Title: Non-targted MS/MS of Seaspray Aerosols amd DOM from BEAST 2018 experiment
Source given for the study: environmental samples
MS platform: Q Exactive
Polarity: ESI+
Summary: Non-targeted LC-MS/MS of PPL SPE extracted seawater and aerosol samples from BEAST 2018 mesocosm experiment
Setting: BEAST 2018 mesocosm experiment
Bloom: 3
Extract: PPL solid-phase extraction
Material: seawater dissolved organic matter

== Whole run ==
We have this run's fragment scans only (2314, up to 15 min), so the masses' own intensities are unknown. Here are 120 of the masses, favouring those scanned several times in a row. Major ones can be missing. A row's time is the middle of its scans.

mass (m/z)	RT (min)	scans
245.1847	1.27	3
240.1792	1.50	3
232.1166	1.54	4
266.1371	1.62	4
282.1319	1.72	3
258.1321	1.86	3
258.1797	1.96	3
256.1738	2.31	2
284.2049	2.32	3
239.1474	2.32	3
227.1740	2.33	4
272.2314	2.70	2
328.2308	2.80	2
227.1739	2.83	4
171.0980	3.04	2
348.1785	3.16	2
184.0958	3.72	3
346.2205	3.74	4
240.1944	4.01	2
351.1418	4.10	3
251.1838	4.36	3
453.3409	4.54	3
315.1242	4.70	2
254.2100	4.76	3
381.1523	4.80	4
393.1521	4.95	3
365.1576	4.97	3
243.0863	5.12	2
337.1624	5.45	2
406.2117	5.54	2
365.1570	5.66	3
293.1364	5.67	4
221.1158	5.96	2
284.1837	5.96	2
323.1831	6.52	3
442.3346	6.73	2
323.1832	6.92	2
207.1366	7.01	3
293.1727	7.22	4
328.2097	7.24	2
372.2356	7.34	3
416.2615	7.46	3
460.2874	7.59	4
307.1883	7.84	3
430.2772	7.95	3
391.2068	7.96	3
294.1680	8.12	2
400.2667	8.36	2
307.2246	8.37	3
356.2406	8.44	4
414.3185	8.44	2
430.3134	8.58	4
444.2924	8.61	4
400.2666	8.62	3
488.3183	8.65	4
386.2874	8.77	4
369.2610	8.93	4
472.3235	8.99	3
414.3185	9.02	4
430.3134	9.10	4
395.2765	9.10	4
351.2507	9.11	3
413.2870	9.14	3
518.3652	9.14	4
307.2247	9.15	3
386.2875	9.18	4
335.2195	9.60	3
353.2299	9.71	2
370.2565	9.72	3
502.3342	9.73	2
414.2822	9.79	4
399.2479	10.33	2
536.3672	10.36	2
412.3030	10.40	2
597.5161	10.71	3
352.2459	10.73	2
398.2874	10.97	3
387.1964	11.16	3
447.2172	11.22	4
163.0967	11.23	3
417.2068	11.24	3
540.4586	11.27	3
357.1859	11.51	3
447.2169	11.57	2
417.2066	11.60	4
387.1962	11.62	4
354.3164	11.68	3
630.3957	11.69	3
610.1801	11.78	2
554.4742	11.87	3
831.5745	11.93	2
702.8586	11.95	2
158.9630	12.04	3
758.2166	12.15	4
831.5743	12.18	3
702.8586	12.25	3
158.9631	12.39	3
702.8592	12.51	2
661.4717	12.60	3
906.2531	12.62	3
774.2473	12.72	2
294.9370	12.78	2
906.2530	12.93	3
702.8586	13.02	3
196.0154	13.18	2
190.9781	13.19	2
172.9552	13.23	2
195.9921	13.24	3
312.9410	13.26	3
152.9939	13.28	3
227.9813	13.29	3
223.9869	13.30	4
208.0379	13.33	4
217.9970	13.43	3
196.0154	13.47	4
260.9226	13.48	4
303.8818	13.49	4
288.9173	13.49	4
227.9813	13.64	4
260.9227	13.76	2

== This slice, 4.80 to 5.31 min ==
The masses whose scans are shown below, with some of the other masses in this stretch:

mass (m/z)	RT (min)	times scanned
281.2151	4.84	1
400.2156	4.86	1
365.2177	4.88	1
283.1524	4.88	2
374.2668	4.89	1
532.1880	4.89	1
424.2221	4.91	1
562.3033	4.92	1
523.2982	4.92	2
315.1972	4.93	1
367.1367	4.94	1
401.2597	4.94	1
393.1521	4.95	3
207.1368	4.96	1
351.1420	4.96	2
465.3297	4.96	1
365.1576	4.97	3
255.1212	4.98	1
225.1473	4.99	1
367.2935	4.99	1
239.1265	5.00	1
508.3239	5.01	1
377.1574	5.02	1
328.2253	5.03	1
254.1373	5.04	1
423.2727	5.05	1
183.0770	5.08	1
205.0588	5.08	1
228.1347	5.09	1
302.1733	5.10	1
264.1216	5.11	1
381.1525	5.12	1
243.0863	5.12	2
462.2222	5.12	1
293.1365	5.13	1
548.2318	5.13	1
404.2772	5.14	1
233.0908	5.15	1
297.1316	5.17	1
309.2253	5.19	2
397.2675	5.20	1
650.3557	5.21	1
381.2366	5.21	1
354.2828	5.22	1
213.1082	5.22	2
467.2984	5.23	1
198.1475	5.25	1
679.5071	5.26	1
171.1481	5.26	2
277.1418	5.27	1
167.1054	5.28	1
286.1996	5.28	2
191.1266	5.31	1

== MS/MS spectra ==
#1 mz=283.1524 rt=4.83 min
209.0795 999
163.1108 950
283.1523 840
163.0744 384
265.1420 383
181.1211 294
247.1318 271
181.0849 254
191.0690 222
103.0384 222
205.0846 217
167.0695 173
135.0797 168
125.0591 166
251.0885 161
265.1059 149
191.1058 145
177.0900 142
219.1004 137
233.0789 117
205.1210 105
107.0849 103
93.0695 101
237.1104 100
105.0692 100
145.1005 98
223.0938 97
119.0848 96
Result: Ion C15H23O5+, likely [M+H]+ of C15H22O5; structure open. Estimated probability 0.95.
Peaks: 283.1523: precursor; 265.1420: C15H21O4+ loss of H2O; 247.1318: C15H19O3+ loss of 2 H2O; 237.1104: C13H17O4+ loss of C2H6O; 219.1004: C13H15O3+; 209.0795: C11H13O4+ loss of C4H10O; 205.1210: C13H17O2+ loss of C2H6O3; 205.0846: C12H13O3+; 191.1058: C12H15O2+ loss of C3H8O3; 181.1211: C11H17O2+; 181.0849: C10H13O3+; 177.0900: C11H13O2+; 167.0695: C9H11O3+; 163.1108: C11H15O+; 163.0744: C10H11O2+; 145.1005: C11H13+; 135.0797: C9H11O+; 125.0591: C7H9O2+; 119.0848: C9H11+; 107.0849: C8H11+; 105.0692: C8H9+; 103.0384: C4H7O3+; 93.0695: C7H9+
Ranked candidates for C15H22O5 [M+H]+: artemisinin, CC1CCC2C(C)C(=O)OC3OC4(C)CCC1C32OO4 0.25; CC1CCC2C(C)C(=O)OC23C2OOC(C)(CCC13)O2 0.09; CC1CCC23OOC(C)(O2)C2OC3(C1)C(C)C(=O)C2C 0.06; Pleurospiroketal E, CC1=C2CCC(C)(O)C(O)C2OC12OC(C)(C)CC2=O 0.06; something else 0.54

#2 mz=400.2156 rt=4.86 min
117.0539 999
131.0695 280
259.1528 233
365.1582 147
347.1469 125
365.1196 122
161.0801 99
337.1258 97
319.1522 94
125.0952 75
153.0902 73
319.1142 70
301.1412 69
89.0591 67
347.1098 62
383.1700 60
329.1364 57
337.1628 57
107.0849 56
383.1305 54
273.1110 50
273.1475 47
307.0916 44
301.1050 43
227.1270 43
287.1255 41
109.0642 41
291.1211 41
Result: [M+NH4]+ of C16H30O10; a weak lead is COC(=O)COCCOCCOCCOCCOCCOCC(=O)OC or something close to it. Estimated probability 0.50. Likely class: Carboxylic acids and derivatives.
Peaks: 259.1528: C13H23O5+; 161.0801: C7H13O4+; 153.0902: C9H13O2+; 131.0695: C6H11O3+; 125.0952: C8H13O+; 117.0539: C5H9O3+; 109.0642: C7H9O+; 107.0849: C8H11+; 89.0591: C4H9O2+
Ranked candidates for C16H30O10 [M+NH4]+: COC(=O)COCCOCCOCCOCCOCCOCC(=O)OC 0.07; O=C(O)CCOCCOCCOCCOCCOCCOCCC(=O)O 0.07; something else 0.86

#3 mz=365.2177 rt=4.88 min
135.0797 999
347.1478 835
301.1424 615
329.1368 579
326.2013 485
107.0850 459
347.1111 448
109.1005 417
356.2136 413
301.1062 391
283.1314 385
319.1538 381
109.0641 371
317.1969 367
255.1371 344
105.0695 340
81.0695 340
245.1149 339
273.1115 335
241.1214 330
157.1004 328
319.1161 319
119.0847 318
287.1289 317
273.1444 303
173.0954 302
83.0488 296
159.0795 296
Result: Likely calcium adduct ion: CaC14H35N3O5+. Estimated probability 0.62.

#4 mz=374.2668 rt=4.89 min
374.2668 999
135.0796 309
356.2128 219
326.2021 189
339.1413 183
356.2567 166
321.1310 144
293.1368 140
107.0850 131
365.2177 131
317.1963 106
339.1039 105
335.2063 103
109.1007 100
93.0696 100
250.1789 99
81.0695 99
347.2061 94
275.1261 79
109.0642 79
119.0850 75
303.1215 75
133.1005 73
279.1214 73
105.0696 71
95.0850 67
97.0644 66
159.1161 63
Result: Ion C23H36NO3+, likely [M+H]+ of C23H35NO3; structure open. Estimated probability 0.82.
Peaks: 374.2668: precursor; 356.2567: C23H34NO2+ loss of H2O; 317.1963: C19H27NO3+•; 250.1789: C15H24NO2+; 159.1161: C12H15+; 135.0796: C9H11O+; 133.1005: C10H13+; 119.0850: C9H11+; 109.1007: C8H13+; 109.0642: C7H9O+; 107.0850: C8H11+; 105.0696: C8H9+; 97.0644: C6H9O+; 95.0850: C7H11+; 93.0696: C7H9+; 81.0695: C6H9+

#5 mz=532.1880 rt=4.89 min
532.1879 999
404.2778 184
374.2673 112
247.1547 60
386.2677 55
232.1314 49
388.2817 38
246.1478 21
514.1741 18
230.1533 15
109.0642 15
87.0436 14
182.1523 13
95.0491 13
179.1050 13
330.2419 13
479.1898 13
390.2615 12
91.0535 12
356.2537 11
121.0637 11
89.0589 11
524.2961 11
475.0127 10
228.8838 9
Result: Small ions: 121.0637 C8H9O+, 109.0642 C7H9O+, 91.0535 C7H7+, 89.0589 C4H9O2+, 87.0436 C4H7O2+.

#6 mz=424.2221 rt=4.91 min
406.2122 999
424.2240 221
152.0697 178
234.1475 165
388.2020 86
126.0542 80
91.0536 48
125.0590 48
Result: Ion C23H35ClNO4+, likely [M+H]+ of C23H34ClNO4; structure open. Estimated probability 0.90.
Peaks: 424.2240: precursor; 406.2122: C23H33ClNO3+ loss of H2O; 388.2020: C23H31ClNO2+ loss of 2 H2O; 234.1475: C14H20NO2+; 152.0697: C8H10NO2+; 126.0542: C6H8NO2+; 125.0590: C7H9O2+; 91.0536: C7H7+

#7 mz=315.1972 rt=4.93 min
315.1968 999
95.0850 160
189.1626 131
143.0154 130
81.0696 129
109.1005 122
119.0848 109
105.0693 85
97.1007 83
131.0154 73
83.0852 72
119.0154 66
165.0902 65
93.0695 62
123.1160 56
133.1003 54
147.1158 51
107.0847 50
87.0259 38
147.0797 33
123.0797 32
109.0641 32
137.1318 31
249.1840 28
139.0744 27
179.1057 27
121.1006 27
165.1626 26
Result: Small ions: 165.1626 C12H21+, 139.0744 C8H11O2+, 137.1318 C10H17+, 123.1160 C9H15+, 123.0797 C8H11O+, 121.1006 C9H13+, 109.1005 C8H13+, 109.0641 C7H9O+, 107.0847 C8H11+, 105.0693 C8H9+, 97.1007 C7H13+, 95.0850 C7H11+, 93.0695 C7H9+, 83.0852 C6H11+, 81.0696 C6H9+. Tentative formulas, best first: C17H31O3S+ 0.33.

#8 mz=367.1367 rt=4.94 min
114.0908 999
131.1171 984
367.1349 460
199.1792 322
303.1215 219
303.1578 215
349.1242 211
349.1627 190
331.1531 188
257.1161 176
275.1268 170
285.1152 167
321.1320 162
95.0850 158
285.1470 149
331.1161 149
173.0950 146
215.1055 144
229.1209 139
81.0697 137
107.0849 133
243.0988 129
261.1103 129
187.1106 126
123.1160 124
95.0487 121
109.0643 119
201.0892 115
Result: Composition C18H23O8+; not identified further. This scan alone may not settle the call.

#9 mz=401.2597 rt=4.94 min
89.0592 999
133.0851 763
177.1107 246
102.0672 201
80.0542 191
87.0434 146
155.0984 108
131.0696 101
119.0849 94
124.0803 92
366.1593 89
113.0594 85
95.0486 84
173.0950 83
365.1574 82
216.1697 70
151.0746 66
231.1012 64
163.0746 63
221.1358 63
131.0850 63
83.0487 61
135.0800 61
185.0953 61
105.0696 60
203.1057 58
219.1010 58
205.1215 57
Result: Small ions: 151.0746 C9H11O2+, 135.0800 C9H11O+, 133.0851 C6H13O3+, 131.0850 C10H11+, 131.0696 C6H11O3+, 119.0849 C9H11+, 113.0594 C6H9O2+, 105.0696 C8H9+, 95.0486 C6H7O+, 89.0592 C4H9O2+, 87.0434 C4H7O2+, 83.0487 C5H7O+. Often a marker: 133.0851 (polyethylene glycol unit), 89.0592 (polyethylene glycol unit); isomers are possible.

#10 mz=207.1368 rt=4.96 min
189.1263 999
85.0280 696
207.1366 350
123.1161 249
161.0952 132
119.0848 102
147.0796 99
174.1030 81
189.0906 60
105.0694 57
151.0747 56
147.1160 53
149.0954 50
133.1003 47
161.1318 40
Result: Composition C13H19O2+; not identified further. Estimated probability 0.99.
Peaks: 207.1366: precursor; 189.1263: C13H17O+ loss of H2O; 161.1318: C12H17+ loss of CH2O2; 161.0952: C11H13O+ loss of C2H6O; 151.0747: C9H11O2+ loss of C4H8; 149.0954: C10H13O+ loss of C3H6O; 147.1160: C11H15+ loss of C2H4O2; 147.0796: C10H11O+ loss of C3H8O; 133.1003: C10H13+ loss of C3H6O2; 123.1161: C9H15+ loss of C4H4O2; 119.0848: C9H11+ loss of C4H8O2; 105.0694: C8H9+; 85.0280: C4H5O2+

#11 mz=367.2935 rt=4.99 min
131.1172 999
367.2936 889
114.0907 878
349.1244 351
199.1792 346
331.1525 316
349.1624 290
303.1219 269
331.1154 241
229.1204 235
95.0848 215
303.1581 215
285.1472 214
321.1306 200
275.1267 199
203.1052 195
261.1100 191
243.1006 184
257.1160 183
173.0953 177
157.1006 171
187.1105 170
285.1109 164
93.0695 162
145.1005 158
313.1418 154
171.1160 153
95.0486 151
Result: Small ions: 157.1006 C12H13+, 145.1005 C11H13+, 131.1172 C6H15N2O+, 114.0907 C6H12NO+, 95.0848 C7H11+, 95.0486 C6H7O+, 93.0695 C7H9+.

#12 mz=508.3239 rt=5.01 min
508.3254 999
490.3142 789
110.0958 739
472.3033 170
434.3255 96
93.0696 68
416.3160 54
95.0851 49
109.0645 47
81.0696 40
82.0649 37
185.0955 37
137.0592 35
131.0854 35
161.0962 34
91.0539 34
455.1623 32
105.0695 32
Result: Ion C28H46NO7+, likely [M+H]+ of C28H45NO7; structure open. Estimated probability 0.89.
Peaks: 508.3254: precursor; 490.3142: C28H44NO6+ loss of H2O; 472.3033: C28H42NO5+ loss of 2 H2O; 185.0955: C13H13O+; 137.0592: C8H9O2+; 131.0854: C10H11+; 110.0958: C7H12N+; 109.0645: C7H9O+; 105.0695: C8H9+; 95.0851: C7H11+; 93.0696: C7H9+; 91.0539: C7H7+; 82.0649: C5H8N+; 81.0696: C6H9+

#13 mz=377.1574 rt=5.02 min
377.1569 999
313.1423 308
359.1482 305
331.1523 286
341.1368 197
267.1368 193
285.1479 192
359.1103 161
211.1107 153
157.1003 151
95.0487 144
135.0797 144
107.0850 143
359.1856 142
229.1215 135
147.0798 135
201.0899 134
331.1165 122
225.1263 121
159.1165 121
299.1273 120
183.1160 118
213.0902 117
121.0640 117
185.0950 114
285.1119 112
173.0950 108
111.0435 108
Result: Ion formula probably C20H25O7+. Estimated probability 0.87.
Peaks: 377.1569: precursor; 341.1368: C20H21O5+ loss of 2 H2O; 331.1523: C19H23O5+ loss of CH2O2; 331.1165: C18H19O6+ loss of C2H6O; 313.1423: C19H21O4+ loss of CH2O2 + H2O; 267.1368: C18H19O2+; 229.1215: C15H17O2+; 225.1263: C16H17O+; 213.0902: C14H13O2+; 211.1107: C15H15O+; 201.0899: C13H13O2+; 185.0950: C13H13O+; 183.1160: C14H15+; 173.0950: C12H13O+; 159.1165: C12H15+; 157.1003: C12H13+; 147.0798: C10H11O+; 135.0797: C9H11O+; 121.0640: C8H9O+; 111.0435: C6H7O2+; 107.0850: C8H11+; 95.0487: C6H7O+
Ranked candidates for C20H24O7 [M+H]+: Ailanthone, C=C1C(O)C2(O)OCC34C(CC5C(C)=CC(=O)C(O)C5(C)C23)OC(=O)CC14 0.23; Shinjudilactone, CC1=CC(=O)C(O)C2(C)C1CC1OC(=O)CC3C(C)C4(O)C(=O)OCC13C42 0.04; something else 0.73

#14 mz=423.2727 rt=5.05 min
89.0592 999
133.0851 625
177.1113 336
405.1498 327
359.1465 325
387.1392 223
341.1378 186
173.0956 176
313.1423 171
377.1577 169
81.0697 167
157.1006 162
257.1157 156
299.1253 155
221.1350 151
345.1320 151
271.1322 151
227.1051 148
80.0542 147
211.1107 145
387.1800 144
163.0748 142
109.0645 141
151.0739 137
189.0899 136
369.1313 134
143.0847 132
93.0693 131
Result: Small ions: 157.1006 C12H13+, 143.0847 C11H11+, 133.0851 C6H13O3+, 109.0645 C7H9O+, 93.0693 C7H9+, 89.0592 C4H9O2+, 81.0697 C6H9+. Often a marker: 133.0851 (polyethylene glycol unit), 89.0592 (polyethylene glycol unit); isomers are possible.

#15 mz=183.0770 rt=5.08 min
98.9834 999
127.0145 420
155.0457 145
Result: Triethyl phosphate, CCOP(=O)(OCC)OCC; C6H15O4P, [M+H]+. No standard was run. Estimated probability 0.98. Likely class: Organic phosphoric acids and derivatives.
Peaks: 155.0457: C4H12O4P+ loss of C2H4; 127.0145: C2H8O4P+ loss of C4H8; 98.9834: H4O4P+ loss of C6H12
Ranked candidates for C6H15O4P [M+H]+: Triethyl phosphate, CCOP(=O)(OCC)OCC 0.98; something else 0.02

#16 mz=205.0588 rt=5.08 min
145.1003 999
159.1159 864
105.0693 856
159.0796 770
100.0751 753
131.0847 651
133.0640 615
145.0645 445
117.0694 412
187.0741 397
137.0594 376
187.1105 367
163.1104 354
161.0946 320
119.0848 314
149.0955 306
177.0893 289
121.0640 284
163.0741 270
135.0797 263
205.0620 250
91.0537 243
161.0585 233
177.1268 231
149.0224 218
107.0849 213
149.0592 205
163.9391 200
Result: Elutes with scan 15, and together they fit one molecule, C6H15O4P, as [M+H]+ there and [M+Na]+ here. The ion is then C6H15NaO4P+.

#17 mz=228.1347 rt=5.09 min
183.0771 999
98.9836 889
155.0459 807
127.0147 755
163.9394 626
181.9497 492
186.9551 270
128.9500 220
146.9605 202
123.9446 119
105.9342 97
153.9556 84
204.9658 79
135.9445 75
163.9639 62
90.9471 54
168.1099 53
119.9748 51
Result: Ion formula probably C8H23NO4P+. This spectrum alone may not be enough to confirm it. Estimated probability 0.81.
Peaks: 183.0771: C6H16O4P+ loss of C2H7N; 155.0459: C4H12O4P+ loss of C4H11N; 127.0147: C2H8O4P+; 98.9836: H4O4P+
Ranked candidates for C8H19O4P [M+NH4]+: butyl diethyl phosphate, CCCCOP(=O)(OCC)OCC 0.29; something else 0.71

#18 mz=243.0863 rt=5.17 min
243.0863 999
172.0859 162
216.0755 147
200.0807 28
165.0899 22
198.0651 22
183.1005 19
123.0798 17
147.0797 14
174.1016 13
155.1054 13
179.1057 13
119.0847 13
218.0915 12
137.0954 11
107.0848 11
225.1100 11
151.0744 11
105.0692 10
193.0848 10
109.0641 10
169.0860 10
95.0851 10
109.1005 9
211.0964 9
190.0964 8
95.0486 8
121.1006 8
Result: Likely lumichrome, Cc1cc2nc3[nH]c(=O)[nH]c(=O)c3nc2cc1C or a close isomer (C12H10N4O2, [M+H]+). Estimated probability 0.89. Likely class: Pteridines and derivatives.
Peaks: 243.0863: precursor; 216.0755: C11H10N3O2+ loss of HCN; 200.0807: C11H10N3O+ loss of HNCO; 198.0651: C11H8N3O+ loss of CH3NO; 172.0859: C10H10N3+ loss of C2HNO2; 147.0797: C10H11O+ loss of C2N4O; 119.0847: C9H11+; 105.0692: C8H9+; 95.0486: C6H7O+

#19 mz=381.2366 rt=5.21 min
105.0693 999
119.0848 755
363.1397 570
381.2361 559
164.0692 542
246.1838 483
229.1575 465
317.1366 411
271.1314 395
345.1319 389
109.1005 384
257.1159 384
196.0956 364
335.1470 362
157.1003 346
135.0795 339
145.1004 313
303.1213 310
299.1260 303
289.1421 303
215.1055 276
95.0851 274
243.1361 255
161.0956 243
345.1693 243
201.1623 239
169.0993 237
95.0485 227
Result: Small ions: 157.1003 C12H13+, 145.1004 C11H13+, 135.0795 C9H11O+, 119.0848 C9H11+, 109.1005 C8H13+, 105.0693 C8H9+, 95.0851 C7H11+, 95.0485 C6H7O+.

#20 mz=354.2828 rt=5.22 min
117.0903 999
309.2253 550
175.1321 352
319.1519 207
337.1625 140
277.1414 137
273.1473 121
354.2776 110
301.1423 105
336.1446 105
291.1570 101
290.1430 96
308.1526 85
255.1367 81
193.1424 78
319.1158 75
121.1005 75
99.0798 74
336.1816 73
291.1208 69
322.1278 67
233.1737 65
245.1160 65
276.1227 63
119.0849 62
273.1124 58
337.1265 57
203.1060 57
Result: Ion C17H40NO6+, likely [M+NH4]+ of C17H36O6; structure open. Estimated probability 0.84.
Peaks: 309.2253: C15H33O6+ loss of C2H7N; 193.1424: C9H21O4+; 175.1321: C9H19O3+; 121.1005: C9H13+; 119.0849: C9H11+; 117.0903: C6H13O2+; 99.0798: C6H11O+

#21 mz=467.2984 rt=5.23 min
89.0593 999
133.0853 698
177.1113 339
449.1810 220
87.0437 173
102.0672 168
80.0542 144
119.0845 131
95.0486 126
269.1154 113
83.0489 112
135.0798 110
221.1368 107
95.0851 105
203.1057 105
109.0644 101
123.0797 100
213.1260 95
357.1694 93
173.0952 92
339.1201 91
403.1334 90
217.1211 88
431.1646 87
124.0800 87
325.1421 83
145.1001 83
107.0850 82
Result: Small ions: 145.1001 C11H13+, 135.0798 C9H11O+, 133.0853 C6H13O3+, 123.0797 C8H11O+, 119.0845 C9H11+, 109.0644 C7H9O+, 107.0850 C8H11+, 95.0851 C7H11+, 95.0486 C6H7O+, 89.0593 C4H9O2+, 87.0437 C4H7O2+, 83.0489 C5H7O+. Often a marker: 133.0853 (polyethylene glycol unit), 89.0593 (polyethylene glycol unit); isomers are possible. Tentative formulas, best first: C26H43O7+ 0.22.

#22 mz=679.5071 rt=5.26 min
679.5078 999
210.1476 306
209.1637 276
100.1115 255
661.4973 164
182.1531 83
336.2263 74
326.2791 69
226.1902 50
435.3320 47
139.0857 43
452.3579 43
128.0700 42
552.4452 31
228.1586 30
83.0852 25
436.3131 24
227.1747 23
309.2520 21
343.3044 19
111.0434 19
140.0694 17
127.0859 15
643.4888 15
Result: [M+H]+ of C36H66N6O6; a weak lead is O=C1CCCCC(=O)NCCCCCCNC(=O)CCCCC(=O)NCCCCCCNC(=O)CCCCC(=O)NCCCCCCN1 or something close to it. Estimated probability 0.51. Likely class: Lactams.
Peaks: 679.5078: precursor; 661.4973: C36H65N6O5+ loss of H2O; 552.4452: C30H58N5O4+; 435.3320: C26H45NO4+•; 343.3044: C18H39N4O2+; 336.2263: C18H30N3O3+; 309.2520: C18H33N2O2+; 228.1586: C12H22NO3+; 227.1747: C12H23N2O2+; 226.1902: C12H24N3O+; 210.1476: C12H20NO2+; 209.1637: C12H21N2O+; 182.1531: C11H20NO+; 140.0694: C7H10NO2+; 139.0857: C7H11N2O+; 128.0700: C6H10NO2+; 127.0859: C6H11N2O+; 111.0434: C6H7O2+; 100.1115: C6H14N+; 83.0852: C6H11+
Ranked candidates for C36H66N6O6 [M+H]+: O=C1CCCCC(=O)NCCCCCCNC(=O)CCCCC(=O)NCCCCCCNC(=O)CCCCC(=O)NCCCCCCN1 0.35; something else 0.65

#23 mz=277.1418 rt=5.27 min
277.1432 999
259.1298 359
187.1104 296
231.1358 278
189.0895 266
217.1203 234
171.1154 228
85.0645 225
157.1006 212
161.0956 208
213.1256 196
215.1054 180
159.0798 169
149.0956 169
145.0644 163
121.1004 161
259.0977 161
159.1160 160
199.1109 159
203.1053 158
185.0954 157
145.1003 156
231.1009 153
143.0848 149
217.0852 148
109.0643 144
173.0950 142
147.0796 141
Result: Composition C16H21O4+; not identified further. Estimated probability 0.99.
Peaks: 277.1432: precursor; 231.1358: C15H19O2+ loss of CH2O2; 231.1009: C14H15O3+ loss of C2H6O; 217.1203: C14H17O2+ loss of C2H4O2; 217.0852: C13H13O3+ loss of C3H8O; 215.1054: C14H15O2+ loss of C2H6O2; 213.1256: C15H17O+ loss of CH2O2 + H2O; 203.1053: C13H15O2+ loss of C3H6O2; 199.1109: C14H15O+ loss of C2H6O3; 189.0895: C12H13O2+ loss of C4H8O2; 187.1104: C13H15O+ loss of C3H6O3; 185.0954: C13H13O+ loss of C3H8O3; 173.0950: C12H13O+; 171.1154: C13H15+; 161.0956: C11H13O+; 159.1160: C12H15+; 159.0798: C11H11O+; 157.1006: C12H13+; 149.0956: C10H13O+; 147.0796: C10H11O+; 145.1003: C11H13+; 145.0644: C10H9O+; 143.0848: C11H11+; 121.1004: C9H13+; 109.0643: C7H9O+; 85.0645: C5H9O+

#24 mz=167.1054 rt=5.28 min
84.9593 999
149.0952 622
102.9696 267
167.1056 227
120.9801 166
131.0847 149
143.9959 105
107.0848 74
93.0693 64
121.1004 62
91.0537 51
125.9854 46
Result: Composition C10H15O2+; not identified further. Much of the strong signal is not assigned to this ion.

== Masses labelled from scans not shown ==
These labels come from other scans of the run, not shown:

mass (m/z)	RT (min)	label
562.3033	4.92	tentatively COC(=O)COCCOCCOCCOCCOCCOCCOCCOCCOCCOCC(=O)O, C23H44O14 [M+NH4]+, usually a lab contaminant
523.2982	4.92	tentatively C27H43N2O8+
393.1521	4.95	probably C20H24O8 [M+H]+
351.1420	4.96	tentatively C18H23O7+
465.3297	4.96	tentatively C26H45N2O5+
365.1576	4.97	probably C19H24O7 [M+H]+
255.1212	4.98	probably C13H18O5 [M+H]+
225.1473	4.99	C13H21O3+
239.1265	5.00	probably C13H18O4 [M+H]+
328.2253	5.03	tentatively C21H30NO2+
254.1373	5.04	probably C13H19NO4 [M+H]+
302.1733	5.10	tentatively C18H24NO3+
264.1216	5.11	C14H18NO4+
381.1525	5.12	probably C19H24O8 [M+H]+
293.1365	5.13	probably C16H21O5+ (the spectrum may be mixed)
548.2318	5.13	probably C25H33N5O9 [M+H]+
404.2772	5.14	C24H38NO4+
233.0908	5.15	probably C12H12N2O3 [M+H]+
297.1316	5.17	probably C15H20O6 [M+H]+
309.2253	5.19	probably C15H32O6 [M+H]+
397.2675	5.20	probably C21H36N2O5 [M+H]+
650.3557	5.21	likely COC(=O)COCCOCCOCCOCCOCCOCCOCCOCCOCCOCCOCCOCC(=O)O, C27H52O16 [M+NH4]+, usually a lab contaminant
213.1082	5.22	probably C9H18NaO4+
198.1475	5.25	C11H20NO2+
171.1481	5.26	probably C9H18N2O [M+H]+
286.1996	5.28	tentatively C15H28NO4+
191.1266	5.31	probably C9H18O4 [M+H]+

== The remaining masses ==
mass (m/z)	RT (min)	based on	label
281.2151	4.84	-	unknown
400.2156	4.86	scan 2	tentatively COC(=O)COCCOCCOCCOCCOCCOCC(=O)OC or an isomer, C16H30O10 [M+NH4]+, usually a lab contaminant
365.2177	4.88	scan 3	probably a calcium adduct ion
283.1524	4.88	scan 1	probably C15H22O5 [M+H]+
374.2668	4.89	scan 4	probably C23H35NO3 [M+H]+
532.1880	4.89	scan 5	unknown
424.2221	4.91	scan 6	probably C23H34ClNO4 [M+H]+
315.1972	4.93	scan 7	unknown
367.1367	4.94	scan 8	probably C18H23O8+
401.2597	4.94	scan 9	unknown
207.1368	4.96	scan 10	C13H19O2+
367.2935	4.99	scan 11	unknown
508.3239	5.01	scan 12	probably C28H45NO7 [M+H]+
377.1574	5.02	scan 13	tentatively C20H25O7+
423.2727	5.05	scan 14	unknown
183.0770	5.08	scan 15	Triethyl phosphate, C6H15O4P [M+H]+, usually a lab contaminant
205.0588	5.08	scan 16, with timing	probably [M+Na]+ of the molecule that gives 183.0770 (Triethyl phosphate), usually a lab contaminant
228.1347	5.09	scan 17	tentatively C8H23NO4P+
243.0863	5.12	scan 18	likely lumichrome or an isomer, C12H10N4O2 [M+H]+
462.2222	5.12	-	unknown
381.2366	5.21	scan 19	unknown
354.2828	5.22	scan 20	probably C17H36O6 [M+NH4]+
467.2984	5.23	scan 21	unknown
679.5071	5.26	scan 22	tentatively O=C1CCCCC(=O)NCCCCCCNC(=O)CCCCC(=O)NCCCCCCNC(=O)CCCCC(=O)NCCCCCCN1 or an isomer, C36H66N6O6 [M+H]+, usually a lab contaminant
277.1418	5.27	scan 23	C16H21O4+
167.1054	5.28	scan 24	probably C10H15O2+ (the spectrum may be mixed)

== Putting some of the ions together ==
- At 5.08 min, 2 masses probably come from one molecule, Triethyl phosphate (C6H15O4P), usually a lab contaminant: 183.0770 [M+H]+ and 205.0588 [M+Na]+.